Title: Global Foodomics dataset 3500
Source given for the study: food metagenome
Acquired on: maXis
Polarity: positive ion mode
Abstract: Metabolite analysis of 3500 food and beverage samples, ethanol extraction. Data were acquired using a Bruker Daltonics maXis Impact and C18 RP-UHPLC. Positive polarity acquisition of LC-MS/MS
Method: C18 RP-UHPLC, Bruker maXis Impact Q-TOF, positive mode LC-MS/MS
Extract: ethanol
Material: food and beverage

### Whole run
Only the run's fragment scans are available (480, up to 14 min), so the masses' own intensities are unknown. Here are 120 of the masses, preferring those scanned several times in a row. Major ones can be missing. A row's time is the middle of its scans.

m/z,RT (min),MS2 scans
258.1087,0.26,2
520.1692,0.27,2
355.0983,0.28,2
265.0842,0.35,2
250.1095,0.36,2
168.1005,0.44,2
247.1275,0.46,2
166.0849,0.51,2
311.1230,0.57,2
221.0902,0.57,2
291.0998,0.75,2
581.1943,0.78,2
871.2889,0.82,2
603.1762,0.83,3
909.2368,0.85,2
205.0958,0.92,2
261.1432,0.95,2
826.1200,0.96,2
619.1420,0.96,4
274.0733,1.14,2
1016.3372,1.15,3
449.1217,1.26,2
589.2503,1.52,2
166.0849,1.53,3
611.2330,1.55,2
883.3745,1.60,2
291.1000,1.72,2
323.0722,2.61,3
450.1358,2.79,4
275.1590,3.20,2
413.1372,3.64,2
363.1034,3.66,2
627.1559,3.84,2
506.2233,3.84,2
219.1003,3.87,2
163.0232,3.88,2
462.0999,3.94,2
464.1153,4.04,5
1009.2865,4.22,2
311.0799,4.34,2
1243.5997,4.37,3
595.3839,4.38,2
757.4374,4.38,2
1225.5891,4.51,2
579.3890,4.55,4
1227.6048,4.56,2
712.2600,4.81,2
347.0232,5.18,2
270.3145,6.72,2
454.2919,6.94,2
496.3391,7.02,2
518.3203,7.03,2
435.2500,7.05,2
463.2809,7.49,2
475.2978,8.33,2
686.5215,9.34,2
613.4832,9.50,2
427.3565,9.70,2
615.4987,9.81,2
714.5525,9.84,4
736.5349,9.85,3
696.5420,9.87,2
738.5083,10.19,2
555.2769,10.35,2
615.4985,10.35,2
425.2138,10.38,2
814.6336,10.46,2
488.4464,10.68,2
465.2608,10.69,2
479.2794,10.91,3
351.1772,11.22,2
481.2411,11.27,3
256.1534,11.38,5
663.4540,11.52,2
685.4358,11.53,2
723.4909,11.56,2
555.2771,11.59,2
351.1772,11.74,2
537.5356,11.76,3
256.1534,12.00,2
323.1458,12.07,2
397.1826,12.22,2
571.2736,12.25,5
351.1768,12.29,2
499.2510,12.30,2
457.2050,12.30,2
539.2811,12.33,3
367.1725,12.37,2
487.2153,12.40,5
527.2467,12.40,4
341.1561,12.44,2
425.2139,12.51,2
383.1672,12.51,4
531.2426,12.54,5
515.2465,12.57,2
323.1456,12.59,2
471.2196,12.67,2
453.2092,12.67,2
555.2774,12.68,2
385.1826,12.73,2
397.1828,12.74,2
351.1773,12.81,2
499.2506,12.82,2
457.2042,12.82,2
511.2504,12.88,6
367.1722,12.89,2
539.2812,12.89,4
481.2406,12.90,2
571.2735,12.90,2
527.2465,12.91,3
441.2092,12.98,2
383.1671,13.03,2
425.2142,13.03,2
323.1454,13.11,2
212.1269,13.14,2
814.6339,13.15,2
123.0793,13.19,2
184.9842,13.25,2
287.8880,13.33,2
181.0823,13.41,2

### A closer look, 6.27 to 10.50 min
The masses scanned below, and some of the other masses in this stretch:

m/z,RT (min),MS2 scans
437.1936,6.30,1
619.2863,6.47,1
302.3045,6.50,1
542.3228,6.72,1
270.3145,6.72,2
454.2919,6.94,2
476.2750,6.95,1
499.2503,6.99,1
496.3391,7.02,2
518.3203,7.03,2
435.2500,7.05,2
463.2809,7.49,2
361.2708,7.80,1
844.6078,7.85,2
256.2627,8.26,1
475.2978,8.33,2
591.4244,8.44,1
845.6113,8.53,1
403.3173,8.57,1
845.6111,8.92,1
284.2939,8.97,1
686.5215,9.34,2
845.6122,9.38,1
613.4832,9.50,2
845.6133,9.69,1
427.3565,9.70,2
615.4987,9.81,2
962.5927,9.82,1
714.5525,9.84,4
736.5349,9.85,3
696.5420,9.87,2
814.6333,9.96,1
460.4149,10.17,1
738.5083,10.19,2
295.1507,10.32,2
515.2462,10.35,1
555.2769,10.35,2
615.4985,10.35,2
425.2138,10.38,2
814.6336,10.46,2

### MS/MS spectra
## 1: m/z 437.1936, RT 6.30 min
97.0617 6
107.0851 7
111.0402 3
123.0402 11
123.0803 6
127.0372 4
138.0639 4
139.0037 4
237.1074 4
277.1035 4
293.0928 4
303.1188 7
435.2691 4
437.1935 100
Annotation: Best ion formula, uncertain: C24H30NaO6+. This scan alone may not settle the call.
Peak formulas, by exact mass:
- m/z 97.0617 C4H10NaO+
- m/z 107.0851 C8H11+
- m/z 111.0402 C4H8NaO2+
- m/z 123.0803 C8H11O+
- m/z 437.1935 precursor

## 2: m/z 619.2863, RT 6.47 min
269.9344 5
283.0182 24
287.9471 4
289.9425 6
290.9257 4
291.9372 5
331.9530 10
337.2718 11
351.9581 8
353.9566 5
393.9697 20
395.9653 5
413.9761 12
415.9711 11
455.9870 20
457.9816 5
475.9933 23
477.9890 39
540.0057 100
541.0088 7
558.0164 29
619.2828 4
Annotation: The ion is C27H49NaO12P+. This scan alone may not settle the call. Some main peaks are unassigned, so the spectrum may be mixed.

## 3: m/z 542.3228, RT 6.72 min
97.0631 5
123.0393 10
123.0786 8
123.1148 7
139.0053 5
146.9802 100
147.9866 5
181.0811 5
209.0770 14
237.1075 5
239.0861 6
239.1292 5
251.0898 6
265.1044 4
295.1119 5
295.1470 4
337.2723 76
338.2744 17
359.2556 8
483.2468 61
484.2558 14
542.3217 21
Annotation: C26H50NNaO7P+; most likely C26H50NO7P as [M+Na]+. No structure assigned.
Peak formulas, by exact mass:
- m/z 146.9802 C2H5NaO4P+
- m/z 181.0811 C8H14NaO3+
- m/z 337.2723 C21H37O3+
- m/z 483.2468 C23H41NaO7P+ (loss of C3H9N)
- m/z 542.3217 precursor

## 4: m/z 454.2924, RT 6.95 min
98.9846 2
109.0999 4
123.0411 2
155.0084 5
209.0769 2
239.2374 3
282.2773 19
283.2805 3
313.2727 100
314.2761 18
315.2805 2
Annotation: LPE 16:0, C21H44NO7P, [M+H]+; lysophosphatidylethanolamine by its class-specific fragments. Branching and the place of the chain on the backbone are not determined.
Peak formulas, by exact mass:
- m/z 155.0084 C3H8O5P+
- m/z 282.2773 C18H36NO+
- m/z 313.2727 C19H37O3+

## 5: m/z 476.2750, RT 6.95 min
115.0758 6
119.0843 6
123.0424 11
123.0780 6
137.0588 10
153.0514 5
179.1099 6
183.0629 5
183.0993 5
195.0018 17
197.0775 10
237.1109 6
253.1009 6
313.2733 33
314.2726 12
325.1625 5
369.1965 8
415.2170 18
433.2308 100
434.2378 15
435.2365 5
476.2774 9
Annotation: Appears at about the same time as scan 4, and the two masses fit one molecule, C21H44NO7P, as [M+H]+ there and [M+Na]+ here. Likely the lipid LPE 16:0 (C21H44NO7P, [M+Na]+).
Peak formulas, by exact mass:
- m/z 115.0758 C6H11O2+
- m/z 119.0843 C9H11+
- m/z 137.0588 C8H9O2+
- m/z 237.1109 C13H17O4+
- m/z 313.2733 C19H37O3+
- m/z 369.1965 C16H34O7P+
- m/z 415.2170 C19H37NaO6P+ (loss of C2H7NO)
- m/z 433.2308 C19H39NaO7P+ (loss of C2H5N)

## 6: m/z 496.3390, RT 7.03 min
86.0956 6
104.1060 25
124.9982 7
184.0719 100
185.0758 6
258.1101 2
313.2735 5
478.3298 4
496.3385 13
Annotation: Fragments are those of a lysophosphatidylcholine. Mass fits LPC 16:0, C24H50NO7P, as [M+H]+.
Peak formulas, by exact mass:
- m/z 86.0956 C5H12N+
- m/z 104.1060 C5H14NO+
- m/z 124.9982 C2H6O4P+
- m/z 496.3385 precursor

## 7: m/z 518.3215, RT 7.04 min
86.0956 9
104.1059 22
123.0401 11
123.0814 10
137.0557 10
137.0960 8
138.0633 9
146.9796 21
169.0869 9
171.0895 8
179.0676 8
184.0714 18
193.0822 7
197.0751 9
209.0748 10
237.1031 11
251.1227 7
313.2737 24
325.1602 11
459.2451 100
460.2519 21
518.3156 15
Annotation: Comes out with scan 6, and the two masses fit one molecule, C24H50NO7P, as [M+H]+ there and [M+Na]+ here. Tentatively the lipid LPC 16:0 (C24H50NO7P, [M+Na]+).
Peak formulas, by exact mass:
- m/z 86.0956 C5H12N+
- m/z 104.1059 C5H14NO+
- m/z 137.0557 C6H10NaO2+
- m/z 137.0960 C9H13O+
- m/z 146.9796 C2H5NaO4P+
- m/z 197.0751 C8H14NaO4+
- m/z 459.2451 C21H41NaO7P+ (loss of C3H9N)
- m/z 518.3156 precursor

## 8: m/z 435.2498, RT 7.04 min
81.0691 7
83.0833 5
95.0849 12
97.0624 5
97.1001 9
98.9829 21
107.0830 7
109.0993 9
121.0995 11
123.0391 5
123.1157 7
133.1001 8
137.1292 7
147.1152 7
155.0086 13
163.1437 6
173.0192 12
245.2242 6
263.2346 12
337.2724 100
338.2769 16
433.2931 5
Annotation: Tentatively the lipid LPA 18:2 (C21H39O7P, [M+H]+).
Peak formulas, by exact mass:
- m/z 81.0691 C6H9+
- m/z 83.0833 C6H11+
- m/z 95.0849 C7H11+
- m/z 97.0624 C6H9O+
- m/z 97.1001 C7H13+
- m/z 98.9829 H4O4P+
- m/z 107.0830 C8H11+
- m/z 109.0993 C8H13+
- m/z 121.0995 C9H13+
- m/z 123.1157 C9H15+
- m/z 133.1001 C10H13+
- m/z 147.1152 C11H15+
- m/z 155.0086 C3H8O5P+
- m/z 173.0192 C3H10O6P+
- m/z 245.2242 C18H29+
- m/z 263.2346 C18H31O+
- m/z 337.2724 C21H37O3+ (loss of H3PO4)

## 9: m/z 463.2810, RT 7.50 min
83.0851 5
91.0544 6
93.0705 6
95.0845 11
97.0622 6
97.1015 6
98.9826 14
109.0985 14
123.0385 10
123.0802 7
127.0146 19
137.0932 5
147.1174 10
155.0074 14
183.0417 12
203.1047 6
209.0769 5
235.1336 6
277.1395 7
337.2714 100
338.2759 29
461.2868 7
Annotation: [M+H]+ of C23H43O7P; a weak lead is CCCCCC=CCC=CCCCCCCCC(=O)OCC(O)COP(=O)(O)OCC or something close to it. Class: Glycerophospholipids.
Peak formulas, by exact mass:
- m/z 83.0851 C6H11+
- m/z 91.0544 C7H7+
- m/z 93.0705 C7H9+
- m/z 95.0845 C7H11+
- m/z 97.0622 C6H9O+
- m/z 97.1015 C7H13+
- m/z 98.9826 H4O4P+
- m/z 109.0985 C8H13+
- m/z 123.0802 C8H11O+
- m/z 127.0146 C2H8O4P+
- m/z 137.0932 C9H13O+
- m/z 155.0074 C3H8O5P+
- m/z 203.1047 C13H15O2+
- m/z 209.0769 C11H13O4+
- m/z 337.2714 C21H37O3+
Structure candidates for C23H43O7P [M+H]+, most likely first:
- CCCCCC=CCC=CCCCCCCCC(=O)OCC(O)COP(=O)(O)OCC: 41%
- CCCCCC=CCC=CCCCCCCCC(=O)OC(CO)COP(=O)(O)OCC (in silico): 5%
- something else: 54%

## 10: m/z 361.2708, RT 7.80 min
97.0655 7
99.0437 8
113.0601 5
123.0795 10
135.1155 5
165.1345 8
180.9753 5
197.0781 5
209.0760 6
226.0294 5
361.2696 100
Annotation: Best ion formula, uncertain: C23H37O3+. Possibly formed in the source.
Peak formulas, by exact mass:
- m/z 97.0655 C6H9O+
- m/z 99.0437 C5H7O2+
- m/z 113.0601 C6H9O2+
- m/z 123.0795 C8H11O+
- m/z 135.1155 C10H15+
- m/z 361.2696 precursor

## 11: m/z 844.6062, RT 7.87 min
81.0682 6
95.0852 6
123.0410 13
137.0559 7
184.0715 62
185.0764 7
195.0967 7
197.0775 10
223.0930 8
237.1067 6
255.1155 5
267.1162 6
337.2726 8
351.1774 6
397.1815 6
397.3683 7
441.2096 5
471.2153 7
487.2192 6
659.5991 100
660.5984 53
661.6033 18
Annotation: Level 3: PS 40:2 | C46H86NO10P | [M+H]+. Only the total of carbons and double bonds is known.
Peak formulas, by exact mass:
- m/z 81.0682 C6H9+
- m/z 95.0852 C7H11+
- m/z 197.0775 C10H13O4+
- m/z 223.0930 C12H15O4+
- m/z 255.1155 C20H15+
- m/z 267.1162 C21H15+
- m/z 337.2726 C21H37O3+
- m/z 351.1774 C19H27O6+
- m/z 660.5984 C39H83NO4P+

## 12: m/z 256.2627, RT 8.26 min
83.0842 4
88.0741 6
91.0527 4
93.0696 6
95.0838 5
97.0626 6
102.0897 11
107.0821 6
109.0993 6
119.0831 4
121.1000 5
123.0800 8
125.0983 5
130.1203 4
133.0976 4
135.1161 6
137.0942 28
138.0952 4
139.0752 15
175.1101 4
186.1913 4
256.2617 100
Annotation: The ion is C16H34NO+.

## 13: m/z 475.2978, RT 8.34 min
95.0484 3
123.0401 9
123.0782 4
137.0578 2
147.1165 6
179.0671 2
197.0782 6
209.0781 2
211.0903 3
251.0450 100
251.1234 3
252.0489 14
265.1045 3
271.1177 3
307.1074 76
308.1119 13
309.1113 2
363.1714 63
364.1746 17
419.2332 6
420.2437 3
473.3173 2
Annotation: C28H44O4P+; most likely C28H43O4P as [M+H]+. No structure assigned. Class: Organic phosphoric acids and derivatives.
Peak formulas, by exact mass:
- m/z 123.0782 C8H11O+
- m/z 147.1165 C11H15+
- m/z 307.1074 C16H20O4P+
- m/z 363.1714 C20H28O4P+
- m/z 419.2332 C24H36O4P+ (loss of C4H8)

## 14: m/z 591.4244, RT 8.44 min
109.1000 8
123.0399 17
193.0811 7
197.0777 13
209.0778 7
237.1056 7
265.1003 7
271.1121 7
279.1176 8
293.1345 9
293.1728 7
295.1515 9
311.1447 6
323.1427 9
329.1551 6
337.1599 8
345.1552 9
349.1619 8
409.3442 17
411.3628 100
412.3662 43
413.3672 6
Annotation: Best ion formula, uncertain: C35H59O7+.
Peak formulas, by exact mass:
- m/z 109.1000 C8H13+
- m/z 197.0777 C10H13O4+
- m/z 209.0778 C11H13O4+
- m/z 279.1176 C15H19O5+
- m/z 293.1345 C16H21O5+
- m/z 293.1728 C17H25O4+
- m/z 295.1515 C16H23O5+
- m/z 311.1447 C16H23O6+
- m/z 329.1551 C16H25O7+
- m/z 337.1599 C18H25O6+
- m/z 349.1619 C19H25O6+
- m/z 409.3442 C29H45O+
- m/z 411.3628 C29H47O+

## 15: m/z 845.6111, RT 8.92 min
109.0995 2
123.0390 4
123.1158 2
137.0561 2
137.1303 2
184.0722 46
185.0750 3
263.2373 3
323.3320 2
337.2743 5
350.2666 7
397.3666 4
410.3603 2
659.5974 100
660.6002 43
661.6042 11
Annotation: Likely the lipid PS 40:2 (C46H86NO10P, [M+H]+). The selected precursor is its M+1 isotope peak.

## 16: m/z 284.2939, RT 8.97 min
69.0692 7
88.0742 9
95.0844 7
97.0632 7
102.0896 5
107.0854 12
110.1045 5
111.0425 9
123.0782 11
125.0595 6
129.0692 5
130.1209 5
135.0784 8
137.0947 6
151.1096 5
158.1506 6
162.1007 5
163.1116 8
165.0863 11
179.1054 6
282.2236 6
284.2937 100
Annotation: C18H38NO+; most likely C18H37NO as [M+H]+. No structure assigned.

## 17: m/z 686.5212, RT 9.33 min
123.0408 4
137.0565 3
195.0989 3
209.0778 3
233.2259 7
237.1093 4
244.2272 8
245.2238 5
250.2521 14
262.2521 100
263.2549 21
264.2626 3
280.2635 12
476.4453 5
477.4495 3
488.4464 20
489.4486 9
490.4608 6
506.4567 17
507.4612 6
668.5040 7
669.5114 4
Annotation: Tentatively the lipid HexCer 32:2;O3 (C38H71NO9, [M+H]+).
Peak formulas, by exact mass:
- m/z 233.2259 C17H29+
- m/z 244.2272 C14H30NO2+
- m/z 245.2238 C18H29+
- m/z 250.2521 C17H32N+
- m/z 262.2521 C18H32N+
- m/z 280.2635 C18H34NO+
- m/z 476.4453 C31H58NO2+
- m/z 488.4464 C32H58NO2+
- m/z 490.4608 C32H60NO2+
- m/z 506.4567 C32H60NO3+
- m/z 668.5040 C38H70NO8+ (loss of H2O)

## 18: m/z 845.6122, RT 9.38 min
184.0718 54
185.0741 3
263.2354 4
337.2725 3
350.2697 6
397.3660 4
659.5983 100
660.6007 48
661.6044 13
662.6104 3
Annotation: Likely the lipid PS 40:2 (C46H86NO10P, [M+H]+). The selected precursor is its M+1 isotope peak.

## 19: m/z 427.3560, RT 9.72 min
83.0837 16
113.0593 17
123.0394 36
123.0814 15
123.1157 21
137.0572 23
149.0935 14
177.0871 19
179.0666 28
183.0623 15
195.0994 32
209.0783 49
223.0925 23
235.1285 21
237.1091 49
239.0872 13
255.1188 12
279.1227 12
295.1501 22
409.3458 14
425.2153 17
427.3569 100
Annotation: The ion is C29H47O2+. This scan alone may not settle the call. Some main peaks are unassigned, so the spectrum may be mixed.

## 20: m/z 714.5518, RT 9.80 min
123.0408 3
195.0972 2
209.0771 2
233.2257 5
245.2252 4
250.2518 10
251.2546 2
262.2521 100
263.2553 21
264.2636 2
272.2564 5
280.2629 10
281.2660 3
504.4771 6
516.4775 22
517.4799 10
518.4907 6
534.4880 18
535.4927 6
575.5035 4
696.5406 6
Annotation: Tentatively the lipid HexCer 34:2;O3 (C40H75NO9, [M+H]+).
Peak formulas, by exact mass:
- m/z 233.2257 C17H29+
- m/z 245.2252 C18H29+
- m/z 250.2518 C17H32N+
- m/z 262.2521 C18H32N+
- m/z 272.2564 C16H34NO2+
- m/z 280.2629 C18H34NO+
- m/z 504.4771 C33H62NO2+
- m/z 516.4775 C34H62NO2+
- m/z 518.4907 C34H64NO2+
- m/z 534.4880 C34H64NO3+
- m/z 575.5035 C37H67O4+
- m/z 696.5406 C40H74NO8+ (loss of H2O)

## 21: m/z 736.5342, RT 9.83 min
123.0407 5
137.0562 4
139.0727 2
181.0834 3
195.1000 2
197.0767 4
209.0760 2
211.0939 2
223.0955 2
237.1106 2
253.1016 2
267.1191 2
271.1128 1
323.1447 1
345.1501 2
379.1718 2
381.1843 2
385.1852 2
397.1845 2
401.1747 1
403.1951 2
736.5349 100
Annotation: Comes out with scan 20, and the two masses fit one molecule, C40H75NO9, as [M+H]+ there and [M+Na]+ here. So this ion is probably C40H75NNaO9+.
Peak formulas, by exact mass:
- m/z 137.0562 C6H10NaO2+
- m/z 195.1000 C11H15O3+
- m/z 209.0760 C9H14NaO4+
- m/z 223.0955 C12H15O4+
- m/z 237.1106 C13H17O4+

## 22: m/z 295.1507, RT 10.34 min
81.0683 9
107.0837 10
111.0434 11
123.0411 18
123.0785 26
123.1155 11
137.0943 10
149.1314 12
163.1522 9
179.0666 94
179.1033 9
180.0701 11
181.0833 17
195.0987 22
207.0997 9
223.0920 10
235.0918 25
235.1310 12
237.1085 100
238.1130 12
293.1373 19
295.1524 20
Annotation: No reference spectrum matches. Candidate ion formulas, none certain: C16H23O5+ 0.21. Low-mass fragments fit 163.1522 C6H19N4O+.

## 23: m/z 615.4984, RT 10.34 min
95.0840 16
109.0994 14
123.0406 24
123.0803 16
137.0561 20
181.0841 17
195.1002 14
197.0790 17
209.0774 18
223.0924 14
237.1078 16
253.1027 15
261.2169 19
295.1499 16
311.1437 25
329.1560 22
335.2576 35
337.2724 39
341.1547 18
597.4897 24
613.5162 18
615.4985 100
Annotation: Best ion formula, uncertain: C39H67O5+.
Peak formulas, by exact mass:
- m/z 95.0840 C7H11+
- m/z 109.0994 C8H13+
- m/z 123.0803 C8H11O+
- m/z 181.0841 C10H13O3+
- m/z 195.1002 C11H15O3+
- m/z 197.0790 C10H13O4+
- m/z 209.0774 C11H13O4+
- m/z 223.0924 C12H15O4+
- m/z 237.1078 C13H17O4+
- m/z 253.1027 C13H17O5+
- m/z 261.2169 C18H29O+
- m/z 295.1499 C16H23O5+
- m/z 335.2576 C21H35O3+
- m/z 337.2724 C21H37O3+
- m/z 615.4985 precursor

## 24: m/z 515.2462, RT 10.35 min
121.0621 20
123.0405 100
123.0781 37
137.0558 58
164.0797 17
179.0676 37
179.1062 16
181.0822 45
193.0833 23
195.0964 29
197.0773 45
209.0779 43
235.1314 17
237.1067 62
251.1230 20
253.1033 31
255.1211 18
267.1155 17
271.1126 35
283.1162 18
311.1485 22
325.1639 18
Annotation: Best ion formula, uncertain: C23H40NaO11+. This scan alone may not settle the call.
Peak formulas, by exact mass:
- m/z 137.0558 C6H10NaO2+
- m/z 179.1062 C11H15O2+
- m/z 195.0964 C9H16NaO3+
- m/z 235.1314 C14H19O3+
- m/z 237.1067 C11H18NaO4+
- m/z 255.1211 C13H19O5+
- m/z 283.1162 C14H19O6+
- m/z 311.1485 C16H23O6+
- m/z 325.1639 C17H25O6+

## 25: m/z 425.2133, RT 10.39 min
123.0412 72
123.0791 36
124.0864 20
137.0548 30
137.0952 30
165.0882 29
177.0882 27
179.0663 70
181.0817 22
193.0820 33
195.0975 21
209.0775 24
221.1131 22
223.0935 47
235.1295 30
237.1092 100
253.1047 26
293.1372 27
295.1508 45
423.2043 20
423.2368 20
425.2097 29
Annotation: C20H34NaO8+; most likely C20H34O8 as [M+Na]+. No structure assigned. This scan alone may not settle the call.
Peak formulas, by exact mass:
- m/z 123.0791 C8H11O+
- m/z 137.0548 C6H10NaO2+
- m/z 137.0952 C9H13O+
- m/z 179.0663 C8H12NaO3+
- m/z 181.0817 C8H14NaO3+

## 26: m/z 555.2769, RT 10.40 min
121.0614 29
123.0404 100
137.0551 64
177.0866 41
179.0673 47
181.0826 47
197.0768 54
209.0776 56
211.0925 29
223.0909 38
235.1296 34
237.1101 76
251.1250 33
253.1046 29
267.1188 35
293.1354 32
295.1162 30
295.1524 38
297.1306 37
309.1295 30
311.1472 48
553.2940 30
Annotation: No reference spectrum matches. Candidate ion formulas, none certain: C26H44NaO11+ 0.11.

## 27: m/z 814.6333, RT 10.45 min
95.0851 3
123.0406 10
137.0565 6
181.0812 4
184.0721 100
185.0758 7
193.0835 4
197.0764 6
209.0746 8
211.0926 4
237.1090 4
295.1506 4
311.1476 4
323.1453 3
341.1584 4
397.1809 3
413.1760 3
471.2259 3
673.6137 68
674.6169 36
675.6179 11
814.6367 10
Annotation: Best ion formula, uncertain: C46H89NO8P+. Class: Glycerophospholipids.
Peak formulas, by exact mass:
- m/z 137.0565 C8H9O2+
- m/z 295.1506 C16H23O5+

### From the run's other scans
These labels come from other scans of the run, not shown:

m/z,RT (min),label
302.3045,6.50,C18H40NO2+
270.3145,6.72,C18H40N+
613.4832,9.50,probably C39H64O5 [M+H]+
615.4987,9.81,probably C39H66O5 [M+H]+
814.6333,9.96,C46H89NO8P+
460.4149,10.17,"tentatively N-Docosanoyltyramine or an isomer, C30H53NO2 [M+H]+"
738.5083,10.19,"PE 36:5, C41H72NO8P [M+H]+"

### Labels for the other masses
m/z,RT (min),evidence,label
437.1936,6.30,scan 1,tentatively C24H30NaO6+
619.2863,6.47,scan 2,probably C27H49NaO12P+ (the spectrum may be mixed)
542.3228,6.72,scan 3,probably C26H50NO7P [M+Na]+
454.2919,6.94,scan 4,"LPE 16:0, C21H44NO7P [M+H]+"
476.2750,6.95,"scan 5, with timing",probably [M+Na]+ of the molecule that gives 454.2919 (LPE 16:0)
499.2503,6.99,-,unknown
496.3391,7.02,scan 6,"LPC 16:0, C24H50NO7P [M+H]+"
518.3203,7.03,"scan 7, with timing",probably [M+Na]+ of the molecule that gives 496.3391 (LPC 16:0)
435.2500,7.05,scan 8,"tentatively LPA 18:2, C21H39O7P [M+H]+"
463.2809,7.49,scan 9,"tentatively CCCCCC=CCC=CCCCCCCCC(=O)OCC(O)COP(=O)(O)OCC or an isomer, C23H43O7P [M+H]+"
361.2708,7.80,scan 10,tentatively C23H37O3+
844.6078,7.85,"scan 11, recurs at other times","PS 40:2, C46H86NO10P [M+H]+ (perhaps background, or a peak's tail)"
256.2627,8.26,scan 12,probably C16H34NO+
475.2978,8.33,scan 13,probably C28H43O4P [M+H]+
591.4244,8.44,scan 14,tentatively C35H59O7+
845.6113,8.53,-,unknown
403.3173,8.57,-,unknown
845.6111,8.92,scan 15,perhaps an isotope peak of C46H87NO10P+
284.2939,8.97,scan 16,probably C18H37NO [M+H]+
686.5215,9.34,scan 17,"tentatively HexCer 32:2;O3, C38H71NO9 [M+H]+"
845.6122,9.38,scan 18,perhaps an isotope peak of C46H87NO10P+
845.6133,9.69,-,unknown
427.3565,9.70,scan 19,probably C29H47O2+ (the spectrum may be mixed)
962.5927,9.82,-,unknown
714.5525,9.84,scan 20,"tentatively HexCer 34:2;O3, C40H75NO9 [M+H]+"
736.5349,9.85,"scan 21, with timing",probably [M+Na]+ of the molecule that gives 714.5525 (tentatively HexCer 34:2;O3)
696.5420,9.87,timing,probably [M+H-H2O]+ of the molecule that gives 714.5525 (tentatively HexCer 34:2;O3)
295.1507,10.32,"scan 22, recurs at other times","unknown (perhaps background, or a peak's tail)"
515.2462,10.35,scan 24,tentatively C23H40NaO11+
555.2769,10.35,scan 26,unknown
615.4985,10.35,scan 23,tentatively C39H67O5+
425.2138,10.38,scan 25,probably C20H34O8 [M+Na]+
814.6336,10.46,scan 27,tentatively C46H89NO8P+

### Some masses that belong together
- At 6.94 min, 2 masses probably come from one molecule, LPE 16:0 (C21H44NO7P): 454.2919 [M+H]+ and 476.2750 [M+Na]+.
- At 7.02 min, 2 masses probably come from one molecule, LPC 16:0 (C24H50NO7P): 496.3391 [M+H]+ and 518.3203 [M+Na]+.
- At 9.84 min, 3 masses probably come from one molecule, tentatively HexCer 34:2;O3 (C40H75NO9): 714.5525 [M+H]+, 736.5349 [M+Na]+ and 696.5420 [M+H-H2O]+.